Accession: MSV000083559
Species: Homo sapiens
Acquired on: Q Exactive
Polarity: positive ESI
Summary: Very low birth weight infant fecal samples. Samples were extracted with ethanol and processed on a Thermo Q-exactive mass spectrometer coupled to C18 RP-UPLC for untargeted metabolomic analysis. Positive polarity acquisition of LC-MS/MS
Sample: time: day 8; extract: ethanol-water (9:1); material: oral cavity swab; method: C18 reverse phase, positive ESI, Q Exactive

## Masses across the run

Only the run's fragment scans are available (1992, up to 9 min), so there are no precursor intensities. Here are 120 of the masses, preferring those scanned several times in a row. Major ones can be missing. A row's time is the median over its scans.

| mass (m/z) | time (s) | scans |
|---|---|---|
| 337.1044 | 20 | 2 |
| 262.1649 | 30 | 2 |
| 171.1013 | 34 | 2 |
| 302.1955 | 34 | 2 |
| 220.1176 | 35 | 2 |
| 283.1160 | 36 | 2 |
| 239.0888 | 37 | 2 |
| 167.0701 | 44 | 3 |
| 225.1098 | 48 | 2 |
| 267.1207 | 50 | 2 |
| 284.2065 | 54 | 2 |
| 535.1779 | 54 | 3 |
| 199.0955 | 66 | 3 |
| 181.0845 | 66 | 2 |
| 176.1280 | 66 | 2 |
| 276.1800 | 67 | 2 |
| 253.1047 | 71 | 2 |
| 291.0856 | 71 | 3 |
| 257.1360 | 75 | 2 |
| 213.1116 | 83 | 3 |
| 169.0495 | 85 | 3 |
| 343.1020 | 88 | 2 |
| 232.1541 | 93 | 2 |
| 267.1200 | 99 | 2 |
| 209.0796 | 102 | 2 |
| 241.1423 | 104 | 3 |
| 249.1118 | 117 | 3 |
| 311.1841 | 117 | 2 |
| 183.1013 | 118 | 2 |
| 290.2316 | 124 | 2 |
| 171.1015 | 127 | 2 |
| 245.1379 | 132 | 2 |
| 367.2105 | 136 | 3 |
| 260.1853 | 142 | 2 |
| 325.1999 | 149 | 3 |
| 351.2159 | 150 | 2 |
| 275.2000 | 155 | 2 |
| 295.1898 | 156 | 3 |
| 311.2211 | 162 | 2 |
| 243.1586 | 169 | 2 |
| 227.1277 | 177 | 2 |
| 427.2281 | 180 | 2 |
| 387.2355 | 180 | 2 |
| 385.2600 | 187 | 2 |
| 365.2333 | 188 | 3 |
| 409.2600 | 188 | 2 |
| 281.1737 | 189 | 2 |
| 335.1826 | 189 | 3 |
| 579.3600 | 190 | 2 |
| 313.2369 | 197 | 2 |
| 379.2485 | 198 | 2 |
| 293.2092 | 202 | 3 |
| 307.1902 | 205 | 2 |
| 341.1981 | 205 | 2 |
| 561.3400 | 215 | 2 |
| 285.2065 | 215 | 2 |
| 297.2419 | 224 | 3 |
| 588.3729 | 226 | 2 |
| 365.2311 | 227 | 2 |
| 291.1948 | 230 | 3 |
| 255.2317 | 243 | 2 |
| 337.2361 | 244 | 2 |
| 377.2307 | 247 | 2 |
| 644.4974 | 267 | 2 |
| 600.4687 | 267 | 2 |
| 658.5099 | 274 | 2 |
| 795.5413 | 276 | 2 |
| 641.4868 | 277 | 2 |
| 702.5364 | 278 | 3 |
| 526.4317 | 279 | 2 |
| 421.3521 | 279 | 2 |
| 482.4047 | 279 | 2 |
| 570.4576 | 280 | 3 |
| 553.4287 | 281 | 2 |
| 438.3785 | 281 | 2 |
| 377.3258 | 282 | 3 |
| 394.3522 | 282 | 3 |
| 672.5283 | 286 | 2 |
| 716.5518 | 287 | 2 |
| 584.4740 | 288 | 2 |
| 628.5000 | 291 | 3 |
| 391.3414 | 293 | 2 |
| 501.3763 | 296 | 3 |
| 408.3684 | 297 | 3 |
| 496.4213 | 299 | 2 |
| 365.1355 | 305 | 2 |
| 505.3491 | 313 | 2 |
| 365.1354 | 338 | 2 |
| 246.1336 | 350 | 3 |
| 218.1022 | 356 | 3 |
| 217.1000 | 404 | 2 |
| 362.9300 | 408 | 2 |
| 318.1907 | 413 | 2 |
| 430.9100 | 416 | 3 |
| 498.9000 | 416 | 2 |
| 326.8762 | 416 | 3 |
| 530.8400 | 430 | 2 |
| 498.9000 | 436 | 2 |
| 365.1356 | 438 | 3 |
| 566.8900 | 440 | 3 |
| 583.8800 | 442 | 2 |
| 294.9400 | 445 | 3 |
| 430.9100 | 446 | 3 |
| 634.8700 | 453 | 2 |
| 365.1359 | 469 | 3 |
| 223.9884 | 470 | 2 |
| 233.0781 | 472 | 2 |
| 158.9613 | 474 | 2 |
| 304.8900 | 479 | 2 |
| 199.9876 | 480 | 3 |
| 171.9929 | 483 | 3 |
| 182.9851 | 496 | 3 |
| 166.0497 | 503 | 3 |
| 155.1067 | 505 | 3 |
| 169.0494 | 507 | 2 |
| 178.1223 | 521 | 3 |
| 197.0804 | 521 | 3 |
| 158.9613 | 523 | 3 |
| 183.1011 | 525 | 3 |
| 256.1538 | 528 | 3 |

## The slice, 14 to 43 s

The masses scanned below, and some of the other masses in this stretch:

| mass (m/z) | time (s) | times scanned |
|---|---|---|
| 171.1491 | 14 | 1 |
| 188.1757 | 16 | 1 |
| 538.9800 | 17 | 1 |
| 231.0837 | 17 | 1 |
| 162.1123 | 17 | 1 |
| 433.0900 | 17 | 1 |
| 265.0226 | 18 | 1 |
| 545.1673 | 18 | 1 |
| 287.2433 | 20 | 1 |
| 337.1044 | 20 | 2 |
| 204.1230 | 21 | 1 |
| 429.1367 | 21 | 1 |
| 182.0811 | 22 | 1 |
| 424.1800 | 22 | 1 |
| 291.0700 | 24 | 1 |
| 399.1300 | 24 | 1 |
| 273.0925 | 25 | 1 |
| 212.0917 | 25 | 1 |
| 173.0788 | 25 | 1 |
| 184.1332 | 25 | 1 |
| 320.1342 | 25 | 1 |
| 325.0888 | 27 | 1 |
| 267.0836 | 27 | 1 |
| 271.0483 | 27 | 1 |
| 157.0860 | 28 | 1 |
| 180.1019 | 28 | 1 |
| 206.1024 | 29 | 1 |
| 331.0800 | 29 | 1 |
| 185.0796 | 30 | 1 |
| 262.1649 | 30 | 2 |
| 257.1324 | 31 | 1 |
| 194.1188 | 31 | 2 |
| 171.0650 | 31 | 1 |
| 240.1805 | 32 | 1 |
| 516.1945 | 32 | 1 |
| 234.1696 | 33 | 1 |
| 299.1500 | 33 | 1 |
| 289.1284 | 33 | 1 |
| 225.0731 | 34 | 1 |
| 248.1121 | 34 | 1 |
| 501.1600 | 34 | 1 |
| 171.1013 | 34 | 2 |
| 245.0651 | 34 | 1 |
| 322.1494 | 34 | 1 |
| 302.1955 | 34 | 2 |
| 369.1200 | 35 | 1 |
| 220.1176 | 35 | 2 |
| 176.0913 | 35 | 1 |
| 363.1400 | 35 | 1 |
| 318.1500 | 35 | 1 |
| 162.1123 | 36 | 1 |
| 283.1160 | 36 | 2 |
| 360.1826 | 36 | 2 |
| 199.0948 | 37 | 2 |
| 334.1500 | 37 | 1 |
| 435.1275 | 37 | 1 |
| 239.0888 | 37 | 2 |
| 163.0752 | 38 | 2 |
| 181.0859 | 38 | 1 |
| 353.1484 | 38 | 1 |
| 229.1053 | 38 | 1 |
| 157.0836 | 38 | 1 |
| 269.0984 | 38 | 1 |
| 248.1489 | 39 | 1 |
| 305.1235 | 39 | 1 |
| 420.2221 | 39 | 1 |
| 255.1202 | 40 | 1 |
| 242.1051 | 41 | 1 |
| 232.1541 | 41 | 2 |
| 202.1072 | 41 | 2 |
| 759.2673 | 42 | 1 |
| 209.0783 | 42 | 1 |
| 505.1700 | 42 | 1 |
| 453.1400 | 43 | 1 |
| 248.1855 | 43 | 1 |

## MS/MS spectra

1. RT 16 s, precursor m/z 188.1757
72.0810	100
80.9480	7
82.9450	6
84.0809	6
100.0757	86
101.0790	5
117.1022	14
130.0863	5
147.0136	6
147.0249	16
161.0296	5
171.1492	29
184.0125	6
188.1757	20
Putatively N1-Acetylspermidine (C9H21N3O, [M+H]+): CC(=O)NCCCNCCCCN. Class: Carboximidic acids and derivatives.
Fragment ions:
  188.1757 precursor
  171.1492 C9H19N2O+
  117.1022 C5H13N2O+ (piece *NCCCNC(C)=O)
  100.0757 C5H10NO+ (piece *CCCNC(C)=O)
  84.0809 C5H10N+
  72.0810 C4H10N+ (piece *CCCCN)

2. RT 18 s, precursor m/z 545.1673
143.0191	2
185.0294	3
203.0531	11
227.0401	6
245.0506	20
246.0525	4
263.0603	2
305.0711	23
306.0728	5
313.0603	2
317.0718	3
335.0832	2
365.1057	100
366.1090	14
Composition C18H34NaO17+; not identified further. This ion alone may not settle the call.
Fragment ions:
  365.1057 C12H22NaO11+
  305.0711 C8H17O12+
  245.0506 C6H13O10+
  227.0401 C6H11O9+
  203.0531 C6H12NaO6+

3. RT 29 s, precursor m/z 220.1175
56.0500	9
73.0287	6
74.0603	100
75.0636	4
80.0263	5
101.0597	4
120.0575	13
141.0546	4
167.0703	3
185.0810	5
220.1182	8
Ion formula probably C9H18NO5+.
Fragment ions:
  220.1182 precursor
  185.0810 C9H13O4+
  141.0546 C7H9O3+
  120.0575 C8H8O+•
  101.0597 C5H9O2+
  74.0603 C3H8NO+
  73.0287 C3H5O2+
  56.0500 C3H6N+

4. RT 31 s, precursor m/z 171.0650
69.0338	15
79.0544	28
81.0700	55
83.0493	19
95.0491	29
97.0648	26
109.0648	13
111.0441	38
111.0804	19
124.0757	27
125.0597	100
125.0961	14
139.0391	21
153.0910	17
Composition C8H11O4+; not identified further.
Fragment ions:
  139.0391 C7H7O3+
  125.0597 C7H9O2+
  111.0441 C6H7O2+
  109.0648 C7H9O+
  97.0648 C6H9O+
  95.0491 C6H7O+
  83.0493 C5H7O+
  81.0700 C6H9+
  79.0544 C6H7+
  69.0338 C4H5O+

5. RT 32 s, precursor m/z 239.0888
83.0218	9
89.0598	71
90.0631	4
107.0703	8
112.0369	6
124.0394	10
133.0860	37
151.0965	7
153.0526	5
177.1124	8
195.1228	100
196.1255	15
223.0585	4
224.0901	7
Ion formula probably C10H16NaO5+. This scan alone may not settle the call. Some main peaks are unassigned, so the spectrum may be mixed.

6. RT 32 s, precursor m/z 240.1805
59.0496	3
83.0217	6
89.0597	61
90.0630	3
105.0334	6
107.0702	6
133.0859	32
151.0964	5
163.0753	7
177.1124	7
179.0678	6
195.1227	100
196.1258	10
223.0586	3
[M+NH4]+ of C10H22O5, probably 3,6,9,12-Tetraoxatetradecan-1-ol, CCOCCOCCOCCOCCO.
Fragment ions:
  195.1227 C8H19O5+
  177.1124 C8H17O4+
  151.0964 C6H15O4+ (piece *OCCOCCOCCO)
  107.0702 C4H11O3+ (piece *OCCOCCO)
  89.0597 C4H9O2+
Possible structures for C10H22O5 [M+NH4]+ (probability):
  0.72 3,6,9,12-Tetraoxatetradecan-1-ol, CCOCCOCCOCCOCCO
  0.28 none of these

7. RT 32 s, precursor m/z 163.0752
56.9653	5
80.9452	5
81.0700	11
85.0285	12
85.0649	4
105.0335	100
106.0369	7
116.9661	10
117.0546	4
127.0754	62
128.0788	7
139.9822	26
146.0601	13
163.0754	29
C10H11O2+; most likely C10H10O2 as [M+H]+. No structure assigned.
Fragment ions:
  163.0754 precursor
  105.0335 C7H5O+
  85.0285 C4H5O2+
  81.0700 C6H9+
Possible structures for C10H10O2 [M+H]+ (probability):
  0.14 Benzoylacetone, CC(=O)CC(=O)c1ccccc1
  0.10 Allyl benzoate, C=CCOC(=O)c1ccccc1
  0.76 none of these

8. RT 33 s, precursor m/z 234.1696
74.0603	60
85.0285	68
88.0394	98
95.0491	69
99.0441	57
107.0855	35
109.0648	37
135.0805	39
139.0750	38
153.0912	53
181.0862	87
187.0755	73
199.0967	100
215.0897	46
Ion formula probably C11H24NO4+.
Fragment ions:
  153.0912 C9H13O2+
  139.0750 C8H11O2+
  109.0648 C7H9O+
  107.0855 C8H11+
  99.0441 C5H7O2+
  95.0491 C6H7O+
  85.0285 C4H5O2+

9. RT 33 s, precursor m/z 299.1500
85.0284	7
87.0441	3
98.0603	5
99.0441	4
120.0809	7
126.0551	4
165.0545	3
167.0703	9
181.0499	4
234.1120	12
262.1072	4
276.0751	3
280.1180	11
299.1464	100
By mass alone: 120.0809 C8H10N+, 98.0603 C5H8NO+, 87.0441 C4H7O2+, 85.0284 C4H5O2+. Often a marker: 120.0809 (phenylalanine immonium); isomers are possible. No formula scored well. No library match.

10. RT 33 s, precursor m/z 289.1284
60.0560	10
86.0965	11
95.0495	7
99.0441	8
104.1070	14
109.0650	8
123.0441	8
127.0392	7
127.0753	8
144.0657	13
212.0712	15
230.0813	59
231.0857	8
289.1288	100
Ion formula probably C14H17N4O3+. This scan alone may not settle the call.
Fragment ions:
  289.1288 precursor
  230.0813 C13H12NO3+
  212.0712 C13H10NO2+
  144.0657 C6H10NO3+
  127.0753 C7H11O2+
  127.0392 C6H7O3+
  123.0441 C7H7O2+
  109.0650 C7H9O+
  99.0441 C5H7O2+
  95.0495 C6H7O+
  86.0965 C5H12N+

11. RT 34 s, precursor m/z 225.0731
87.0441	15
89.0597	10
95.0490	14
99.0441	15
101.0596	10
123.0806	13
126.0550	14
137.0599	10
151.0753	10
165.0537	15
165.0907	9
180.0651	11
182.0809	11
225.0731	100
Tentatively Diethyl 2-methyl-3-oxosuccinate, CCOC(=O)C(=O)C(C)C(=O)OCC (C9H14O5, [M+Na]+).
Fragment ions:
  225.0731 precursor
  165.0537 C9H9O3+
  151.0753 C9H11O2+
  137.0599 C8H9O2+
  101.0596 C5H9O2+
  99.0441 C5H7O2+
  95.0490 C6H7O+
  89.0597 C4H9O2+
  87.0441 C4H7O2+
Possible structures for C9H14O5 [M+Na]+ (probability):
  0.57 Diethyl 2-methyl-3-oxosuccinate, CCOC(=O)C(=O)C(C)C(=O)OCC
  0.43 none of these

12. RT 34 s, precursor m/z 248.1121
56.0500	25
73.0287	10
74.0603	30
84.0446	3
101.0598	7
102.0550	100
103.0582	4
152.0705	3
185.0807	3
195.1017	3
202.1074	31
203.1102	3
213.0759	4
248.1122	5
Ion formula probably C10H18NO6+. Class: Carboxylic acids and derivatives.
Fragment ions:
  248.1122 precursor
  202.1074 C9H16NO4+
  102.0550 C4H8NO2+
  101.0598 C5H9O2+
  74.0603 C3H8NO+
  73.0287 C3H5O2+
  56.0500 C3H6N+

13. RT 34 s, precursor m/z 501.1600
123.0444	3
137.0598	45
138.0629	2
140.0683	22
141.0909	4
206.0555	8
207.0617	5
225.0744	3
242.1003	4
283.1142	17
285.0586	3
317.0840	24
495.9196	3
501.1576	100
[M+Na]+ of C20H30O13; a weak lead is Kelampayoside A, COc1cc(OC2OC(COC3OCC(O)(CO)C3O)C(O)C(O)C2O)cc(OC)c1OC or something close to it.
Fragment ions:
  501.1576 precursor
  317.0840 C11H18NaO9+
  285.0586 C10H14NaO8+
  283.1142 C12H20NaO6+
  207.0617 C9H12NaO4+
  206.0555 C9H11NaO4+•
  141.0909 C8H13O2+
  137.0598 C8H9O2+
  123.0444 C7H7O2+
Possible structures for C20H30O13 [M+Na]+ (probability):
  0.09 Kelampayoside A, COc1cc(OC2OC(COC3OCC(O)(CO)C3O)C(O)C(O)C2O)cc(OC)c1OC
  0.04 COc1cc(OC2OC(COC3OCC(O)C(O)C3O)C(O)C(O)C2O)cc(OC)c1OC
  0.87 none of these

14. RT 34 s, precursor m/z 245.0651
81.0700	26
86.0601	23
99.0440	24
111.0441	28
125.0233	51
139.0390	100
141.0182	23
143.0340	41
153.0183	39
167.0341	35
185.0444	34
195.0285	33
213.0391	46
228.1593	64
Neutral losses: CH4O to 213.0391, C2H4O2 to 185.0444. By mass alone: 86.0601 C4H8NO+, 81.0700 C6H9+. No formula scored well. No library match.

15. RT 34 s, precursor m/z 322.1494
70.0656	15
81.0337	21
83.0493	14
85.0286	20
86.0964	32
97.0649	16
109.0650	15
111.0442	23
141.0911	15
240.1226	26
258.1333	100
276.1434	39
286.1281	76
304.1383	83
C13H24NO8+; most likely C13H23NO8 as [M+H]+. No structure assigned.
Fragment ions:
  304.1383 C13H22NO7+
  286.1281 C13H20NO6+
  276.1434 C12H22NO6+
  258.1333 C12H20NO5+
  240.1226 C12H18NO4+
  141.0911 C8H13O2+
  111.0442 C6H7O2+
  109.0650 C7H9O+
  97.0649 C6H9O+
  86.0964 C5H12N+
  85.0286 C4H5O2+
  83.0493 C5H7O+
  81.0337 C5H5O+
  70.0656 C4H8N+

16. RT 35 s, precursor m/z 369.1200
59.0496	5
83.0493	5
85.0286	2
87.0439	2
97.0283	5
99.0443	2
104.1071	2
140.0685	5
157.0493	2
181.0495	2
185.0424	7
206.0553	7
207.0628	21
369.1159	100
By mass alone: 104.1071 C5H14NO+, 87.0439 C4H7O2+, 85.0286 C4H5O2+, 59.0496 C3H7O+. No formula scored well. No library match.

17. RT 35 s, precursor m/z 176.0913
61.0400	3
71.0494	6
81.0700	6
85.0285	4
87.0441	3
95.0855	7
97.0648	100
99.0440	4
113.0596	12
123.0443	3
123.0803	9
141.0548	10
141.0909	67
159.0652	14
Composition C7H14NO4+; not identified further.
Fragment ions:
  159.0652 C7H11O4+
  141.0548 C7H9O3+
  113.0596 C6H9O2+
  97.0648 C6H9O+
  81.0700 C6H9+
  71.0494 C4H7O+

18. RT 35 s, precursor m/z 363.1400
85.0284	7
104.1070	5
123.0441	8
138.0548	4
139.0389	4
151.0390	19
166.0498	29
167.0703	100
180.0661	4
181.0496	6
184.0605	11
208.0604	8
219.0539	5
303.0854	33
Ion formula probably C12H28O10P+. This scan alone may not settle the call.
Fragment ions:
  303.0854 C9H20O9P+
  181.0496 C9H9O4+
  167.0703 C9H11O3+
  151.0390 C8H7O3+
  123.0441 C7H7O2+
  85.0284 C4H5O2+
Possible structures for C12H27O10P [M+H]+ (probability):
  0.34 hexaethylene glycol monophosphate, O=P(O)(O)OCCOCCOCCOCCOCCOCCO
  0.06 bis[2-[2-(2-hydroxyethoxy)ethoxy]ethyl] hydrogen phosphate, O=P(O)(OCCOCCOCCO)OCCOCCOCCO
  0.60 none of these

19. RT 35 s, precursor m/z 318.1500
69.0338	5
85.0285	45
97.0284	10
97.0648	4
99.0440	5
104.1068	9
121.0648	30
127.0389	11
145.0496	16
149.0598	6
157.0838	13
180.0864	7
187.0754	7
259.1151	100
By mass alone: 104.1068 C5H14NO+, 85.0285 C4H5O2+, 69.0338 C4H5O+. No formula scored well. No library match.

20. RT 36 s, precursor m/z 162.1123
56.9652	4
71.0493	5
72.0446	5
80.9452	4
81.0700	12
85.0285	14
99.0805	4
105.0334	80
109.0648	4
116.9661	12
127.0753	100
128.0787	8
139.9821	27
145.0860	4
C7H16NO3+; most likely C7H12O3 as [M+NH4]+. No structure assigned.
Fragment ions:
  145.0860 C7H13O3+
  127.0753 C7H11O2+
  109.0648 C7H9O+
  99.0805 C6H11O+
  85.0285 C4H5O2+
  81.0700 C6H9+
  71.0493 C4H7O+

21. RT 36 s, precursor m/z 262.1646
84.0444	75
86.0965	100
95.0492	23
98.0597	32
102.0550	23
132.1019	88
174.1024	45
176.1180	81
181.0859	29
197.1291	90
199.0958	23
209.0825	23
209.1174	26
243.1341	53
Ion formula probably C12H24NO5+. This scan alone may not settle the call.
Fragment ions:
  209.1174 C12H17O3+
  199.0958 C10H15O4+
  181.0859 C10H13O3+
  132.1019 C6H14NO2+
  102.0550 C4H8NO2+
  98.0597 C5H8NO+
  95.0492 C6H7O+
  86.0965 C5H12N+
  84.0444 C4H6NO+

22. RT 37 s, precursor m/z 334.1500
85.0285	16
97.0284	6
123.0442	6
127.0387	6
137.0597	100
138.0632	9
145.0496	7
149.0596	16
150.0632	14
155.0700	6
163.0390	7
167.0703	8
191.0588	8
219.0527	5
C14H20O8, [M+NH4]+: 2-Hydroxy-4-(2-hydroxyethyl)phenyl-beta-D-glucopyranoside or an isomer (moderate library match). OCCc1ccc(OC2OC(CO)C(O)C(O)C2O)c(O)c1. Belongs to Organic oxygen compounds > Organooxygen compounds.
Fragment ions:
  155.0700 C8H11O3+
  145.0496 C6H9O4+
  137.0597 C8H9O2+
  127.0387 C6H7O3+
  85.0285 C4H5O2+

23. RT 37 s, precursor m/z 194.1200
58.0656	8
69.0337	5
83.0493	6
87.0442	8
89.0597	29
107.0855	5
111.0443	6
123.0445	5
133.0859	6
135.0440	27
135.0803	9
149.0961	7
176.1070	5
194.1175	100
C11H16NO2+; most likely C11H15NO2 as [M+H]+. No structure assigned.
Fragment ions:
  194.1175 precursor
  176.1070 C11H14NO+
  135.0440 C8H7O2+
  123.0445 C7H7O2+
  111.0443 C6H7O2+
  107.0855 C8H11+
  87.0442 C4H7O2+
  83.0493 C5H7O+
  69.0337 C4H5O+
  58.0656 C3H8N+

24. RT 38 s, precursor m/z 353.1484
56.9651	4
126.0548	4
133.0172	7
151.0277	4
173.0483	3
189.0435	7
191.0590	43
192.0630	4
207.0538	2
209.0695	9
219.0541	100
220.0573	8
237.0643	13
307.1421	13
Neutral losses: CH2O2 to 307.1421. Formula candidates: C12H25N4O6S+, score 0.11. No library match.

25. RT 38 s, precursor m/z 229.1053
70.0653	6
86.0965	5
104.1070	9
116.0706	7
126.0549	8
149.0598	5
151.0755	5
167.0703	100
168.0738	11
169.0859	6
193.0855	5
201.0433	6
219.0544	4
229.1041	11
C11H17O5+; most likely C11H16O5 as [M+H]+. No structure assigned.
Fragment ions:
  193.0855 C11H13O3+
  169.0859 C9H13O3+
  167.0703 C9H11O3+
  151.0755 C9H11O2+
  149.0598 C9H9O2+

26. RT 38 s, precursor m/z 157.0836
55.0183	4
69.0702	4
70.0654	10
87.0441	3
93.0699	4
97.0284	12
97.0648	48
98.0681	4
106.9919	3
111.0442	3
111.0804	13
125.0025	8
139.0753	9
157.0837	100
By mass alone: 87.0441 C4H7O2+. No formula scored well. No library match.

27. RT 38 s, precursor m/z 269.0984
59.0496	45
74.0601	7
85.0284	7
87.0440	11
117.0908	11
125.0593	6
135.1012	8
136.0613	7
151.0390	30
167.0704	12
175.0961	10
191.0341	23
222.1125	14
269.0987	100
C11H18NaO6+; most likely C11H18O6 as [M+Na]+. No structure assigned.
Fragment ions:
  269.0987 precursor
  175.0961 C8H15O4+
  167.0704 C9H11O3+
  151.0390 C8H7O3+
  135.1012 C6H15O3+
  125.0593 C7H9O2+
  117.0908 C6H13O2+
  87.0440 C4H7O2+
  85.0284 C4H5O2+
  59.0496 C3H7O+

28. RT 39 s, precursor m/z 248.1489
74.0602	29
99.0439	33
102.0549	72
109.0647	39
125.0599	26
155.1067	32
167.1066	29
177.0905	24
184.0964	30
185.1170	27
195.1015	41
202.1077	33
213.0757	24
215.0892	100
Ion formula probably C11H22NO5+. This scan alone may not settle the call.
Fragment ions:
  202.1077 C9H16NO4+
  195.1015 C11H15O3+
  185.1170 C10H17O3+
  184.0964 C9H14NO3+
  177.0905 C11H13O2+
  167.1066 C10H15O2+
  155.1067 C9H15O2+
  125.0599 C7H9O2+
  109.0647 C7H9O+
  99.0439 C5H7O2+

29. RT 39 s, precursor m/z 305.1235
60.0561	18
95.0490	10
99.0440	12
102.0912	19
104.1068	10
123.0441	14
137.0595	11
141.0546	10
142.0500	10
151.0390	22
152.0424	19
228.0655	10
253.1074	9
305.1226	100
Ion formula probably C13H21O8+. This ion alone may not settle the call.
Fragment ions:
  305.1226 precursor
  151.0390 C8H7O3+
  141.0546 C7H9O3+
  137.0595 C8H9O2+
  123.0441 C7H7O2+
  99.0440 C5H7O2+
  95.0490 C6H7O+

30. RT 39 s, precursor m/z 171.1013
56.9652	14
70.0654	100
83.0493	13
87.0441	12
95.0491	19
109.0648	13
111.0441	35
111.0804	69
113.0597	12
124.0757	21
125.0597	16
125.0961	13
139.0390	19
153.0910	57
Neutral losses: H2O to 153.0910, C2H6O to 125.0597, C2H4O2 to 111.0804. By mass alone: 87.0441 C4H7O2+. No formula scored well. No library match.

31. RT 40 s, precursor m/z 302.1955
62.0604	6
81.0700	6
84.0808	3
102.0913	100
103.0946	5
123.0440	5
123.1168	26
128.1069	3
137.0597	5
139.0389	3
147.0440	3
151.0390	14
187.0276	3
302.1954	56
Tentatively CC1(C)CC(OC(=O)CCC(=O)O)CC(C)(C)N1CCO (C15H27NO5, [M+H]+).
Fragment ions:
  302.1954 precursor
  151.0390 C8H7O3+
  137.0597 C8H9O2+
  123.1168 C9H15+
  123.0440 C7H7O2+
  102.0913 C5H12NO+
  81.0700 C6H9+
  62.0604 C2H8NO+
Possible structures for C15H27NO5 [M+H]+ (probability):
  0.63 CC1(C)CC(OC(=O)CCC(=O)O)CC(C)(C)N1CCO
  0.05 CC1(C)CC(O)CC(C)(C)N1CCOC(=O)CCC(=O)O
  0.04 CCON1C(C)(C)CC(OC(=O)CCC(=O)O)CC1(C)C
  0.03 CC(O)N1C(C)(C)CC(OC(=O)CCC(=O)O)CC1(C)C
  0.25 none of these

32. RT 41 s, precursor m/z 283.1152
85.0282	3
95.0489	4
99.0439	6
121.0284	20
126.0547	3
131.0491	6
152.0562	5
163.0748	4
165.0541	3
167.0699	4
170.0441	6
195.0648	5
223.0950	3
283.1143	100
C12H20NaO6+; most likely C12H20O6 as [M+Na]+. No structure assigned.
Fragment ions:
  283.1143 precursor
  223.0950 C10H16NaO4+
  195.0648 C10H11O4+
  167.0699 C9H11O3+
  165.0541 C9H9O3+
  163.0748 C10H11O2+
  131.0491 C9H7O+
  121.0284 C7H5O2+
  99.0439 C5H7O2+
  95.0489 C6H7O+
  85.0282 C4H5O2+

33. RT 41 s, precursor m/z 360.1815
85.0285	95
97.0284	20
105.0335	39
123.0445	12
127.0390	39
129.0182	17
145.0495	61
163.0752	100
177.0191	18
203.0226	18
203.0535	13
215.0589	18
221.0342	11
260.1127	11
Composition C20H26NO5+; not identified further. This scan alone may not settle the call.
Fragment ions:
  215.0589 C12H9NO3+•
  177.0191 C9H5O4+
  163.0752 C10H11O2+
  145.0495 C6H9O4+
  129.0182 C5H5O4+
  127.0390 C6H7O3+
  123.0445 C7H7O2+
  105.0335 C7H5O+
  97.0284 C5H5O2+
  85.0285 C4H5O2+

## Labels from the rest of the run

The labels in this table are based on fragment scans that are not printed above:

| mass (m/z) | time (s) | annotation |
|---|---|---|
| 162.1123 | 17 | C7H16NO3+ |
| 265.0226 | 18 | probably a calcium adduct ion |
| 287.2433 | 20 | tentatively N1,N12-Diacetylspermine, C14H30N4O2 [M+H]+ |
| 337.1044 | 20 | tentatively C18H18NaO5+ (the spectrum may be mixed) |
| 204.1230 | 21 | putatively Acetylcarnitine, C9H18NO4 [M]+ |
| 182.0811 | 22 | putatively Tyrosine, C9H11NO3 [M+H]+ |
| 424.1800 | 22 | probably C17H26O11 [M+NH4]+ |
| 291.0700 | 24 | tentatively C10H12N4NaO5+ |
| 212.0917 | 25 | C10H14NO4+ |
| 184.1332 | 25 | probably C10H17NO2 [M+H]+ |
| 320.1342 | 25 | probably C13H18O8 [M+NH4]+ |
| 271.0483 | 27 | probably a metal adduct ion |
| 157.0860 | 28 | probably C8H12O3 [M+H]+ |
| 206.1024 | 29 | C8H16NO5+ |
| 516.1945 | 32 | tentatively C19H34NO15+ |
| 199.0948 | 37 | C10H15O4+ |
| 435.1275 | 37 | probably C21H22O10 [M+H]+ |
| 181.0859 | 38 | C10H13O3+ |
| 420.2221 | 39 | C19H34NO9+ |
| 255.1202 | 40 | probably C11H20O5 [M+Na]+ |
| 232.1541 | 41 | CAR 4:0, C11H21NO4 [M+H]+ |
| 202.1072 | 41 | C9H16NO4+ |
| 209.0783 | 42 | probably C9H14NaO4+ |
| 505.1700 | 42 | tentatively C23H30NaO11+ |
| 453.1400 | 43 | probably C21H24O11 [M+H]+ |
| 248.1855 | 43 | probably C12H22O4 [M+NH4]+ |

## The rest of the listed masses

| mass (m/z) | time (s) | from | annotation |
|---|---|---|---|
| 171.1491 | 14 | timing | probably [M+H-NH3]+ of the molecule that gives 188.1757 (putatively N1-Acetylspermidine) |
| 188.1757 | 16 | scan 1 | putatively N1-Acetylspermidine, C9H21N3O [M+H]+ |
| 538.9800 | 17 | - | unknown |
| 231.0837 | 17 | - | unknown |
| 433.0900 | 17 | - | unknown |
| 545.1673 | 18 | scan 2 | probably C18H34NaO17+ |
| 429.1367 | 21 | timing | probably [M+Na]+ of the molecule that gives 424.1800 (C17H26O11) |
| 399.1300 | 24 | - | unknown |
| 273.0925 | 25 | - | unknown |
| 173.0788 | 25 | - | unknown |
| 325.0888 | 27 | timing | probably [M+Na]+ of the molecule that gives 320.1342 (C13H18O8) |
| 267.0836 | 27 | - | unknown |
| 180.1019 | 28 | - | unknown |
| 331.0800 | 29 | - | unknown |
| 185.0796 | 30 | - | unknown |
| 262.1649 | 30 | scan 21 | tentatively C12H24NO5+ |
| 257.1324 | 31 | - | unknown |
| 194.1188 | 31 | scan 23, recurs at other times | probably C11H15NO2 [M+H]+ (perhaps background, or a peak's tail) |
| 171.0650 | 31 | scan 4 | C8H11O4+ |
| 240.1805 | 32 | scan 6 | likely 3,6,9,12-Tetraoxatetradecan-1-ol, C10H22O5 [M+NH4]+, usually a lab contaminant |
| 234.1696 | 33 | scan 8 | tentatively C11H24NO4+ |
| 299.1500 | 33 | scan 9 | unknown |
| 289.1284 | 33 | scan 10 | tentatively C14H17N4O3+ |
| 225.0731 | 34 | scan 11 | tentatively Diethyl 2-methyl-3-oxosuccinate, C9H14O5 [M+Na]+ |
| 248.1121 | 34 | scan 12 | tentatively C10H18NO6+ |
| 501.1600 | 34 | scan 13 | tentatively Kelampayoside A or an isomer, C20H30O13 [M+Na]+ |
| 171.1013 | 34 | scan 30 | unknown |
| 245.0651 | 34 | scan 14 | unknown |
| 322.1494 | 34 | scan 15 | probably C13H23NO8 [M+H]+ |
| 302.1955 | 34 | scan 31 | tentatively CC1(C)CC(OC(=O)CCC(=O)O)CC(C)(C)N1CCO, C15H27NO5 [M+H]+, usually a lab contaminant |
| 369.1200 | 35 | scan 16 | unknown |
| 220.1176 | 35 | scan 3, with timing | probably [M+NH4]+ of the molecule that gives 225.0731 (tentatively Diethyl 2-methyl-3-oxosuccinate) |
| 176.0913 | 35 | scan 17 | C7H14NO4+ |
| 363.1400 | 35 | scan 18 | tentatively C12H28O10P+ |
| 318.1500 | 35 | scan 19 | unknown |
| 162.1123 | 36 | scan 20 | probably C7H12O3 [M+NH4]+ |
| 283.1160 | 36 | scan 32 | probably C12H20O6 [M+Na]+ |
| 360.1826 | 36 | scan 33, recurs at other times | probably C20H26NO5+ (perhaps background, or a peak's tail) |
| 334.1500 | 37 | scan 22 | tentatively 2-Hydroxy-4-(2-hydroxyethyl)phenyl-beta-D-glucopyranoside or an isomer, C14H20O8 [M+NH4]+ |
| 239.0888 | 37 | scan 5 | tentatively C10H16NaO5+ (the spectrum may be mixed) |
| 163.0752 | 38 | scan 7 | probably C10H10O2 [M+H]+ |
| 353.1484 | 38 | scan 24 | unknown |
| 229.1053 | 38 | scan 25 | probably C11H16O5 [M+H]+ |
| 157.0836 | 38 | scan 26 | unknown |
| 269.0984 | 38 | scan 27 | probably C11H18O6 [M+Na]+ |
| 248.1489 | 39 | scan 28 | tentatively C11H22NO5+ |
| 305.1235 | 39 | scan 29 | tentatively C13H21O8+ |
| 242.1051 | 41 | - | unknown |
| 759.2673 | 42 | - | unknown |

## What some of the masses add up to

- At 16 s, 2 masses probably come from one molecule, putatively N1-Acetylspermidine (C9H21N3O): 188.1757 [M+H]+ and 171.1491 [M+H-NH3]+.
- At 22 s, 2 masses probably come from one molecule, C17H26O11: 424.1800 [M+NH4]+ and 429.1367 [M+Na]+.
- At 25 s, 2 masses probably come from one molecule, C13H18O8: 320.1342 [M+NH4]+ and 325.0888 [M+Na]+.
- At 34 s, 2 masses probably come from one molecule, tentatively Diethyl 2-methyl-3-oxosuccinate (C9H14O5): 225.0731 [M+Na]+ and 220.1176 [M+NH4]+.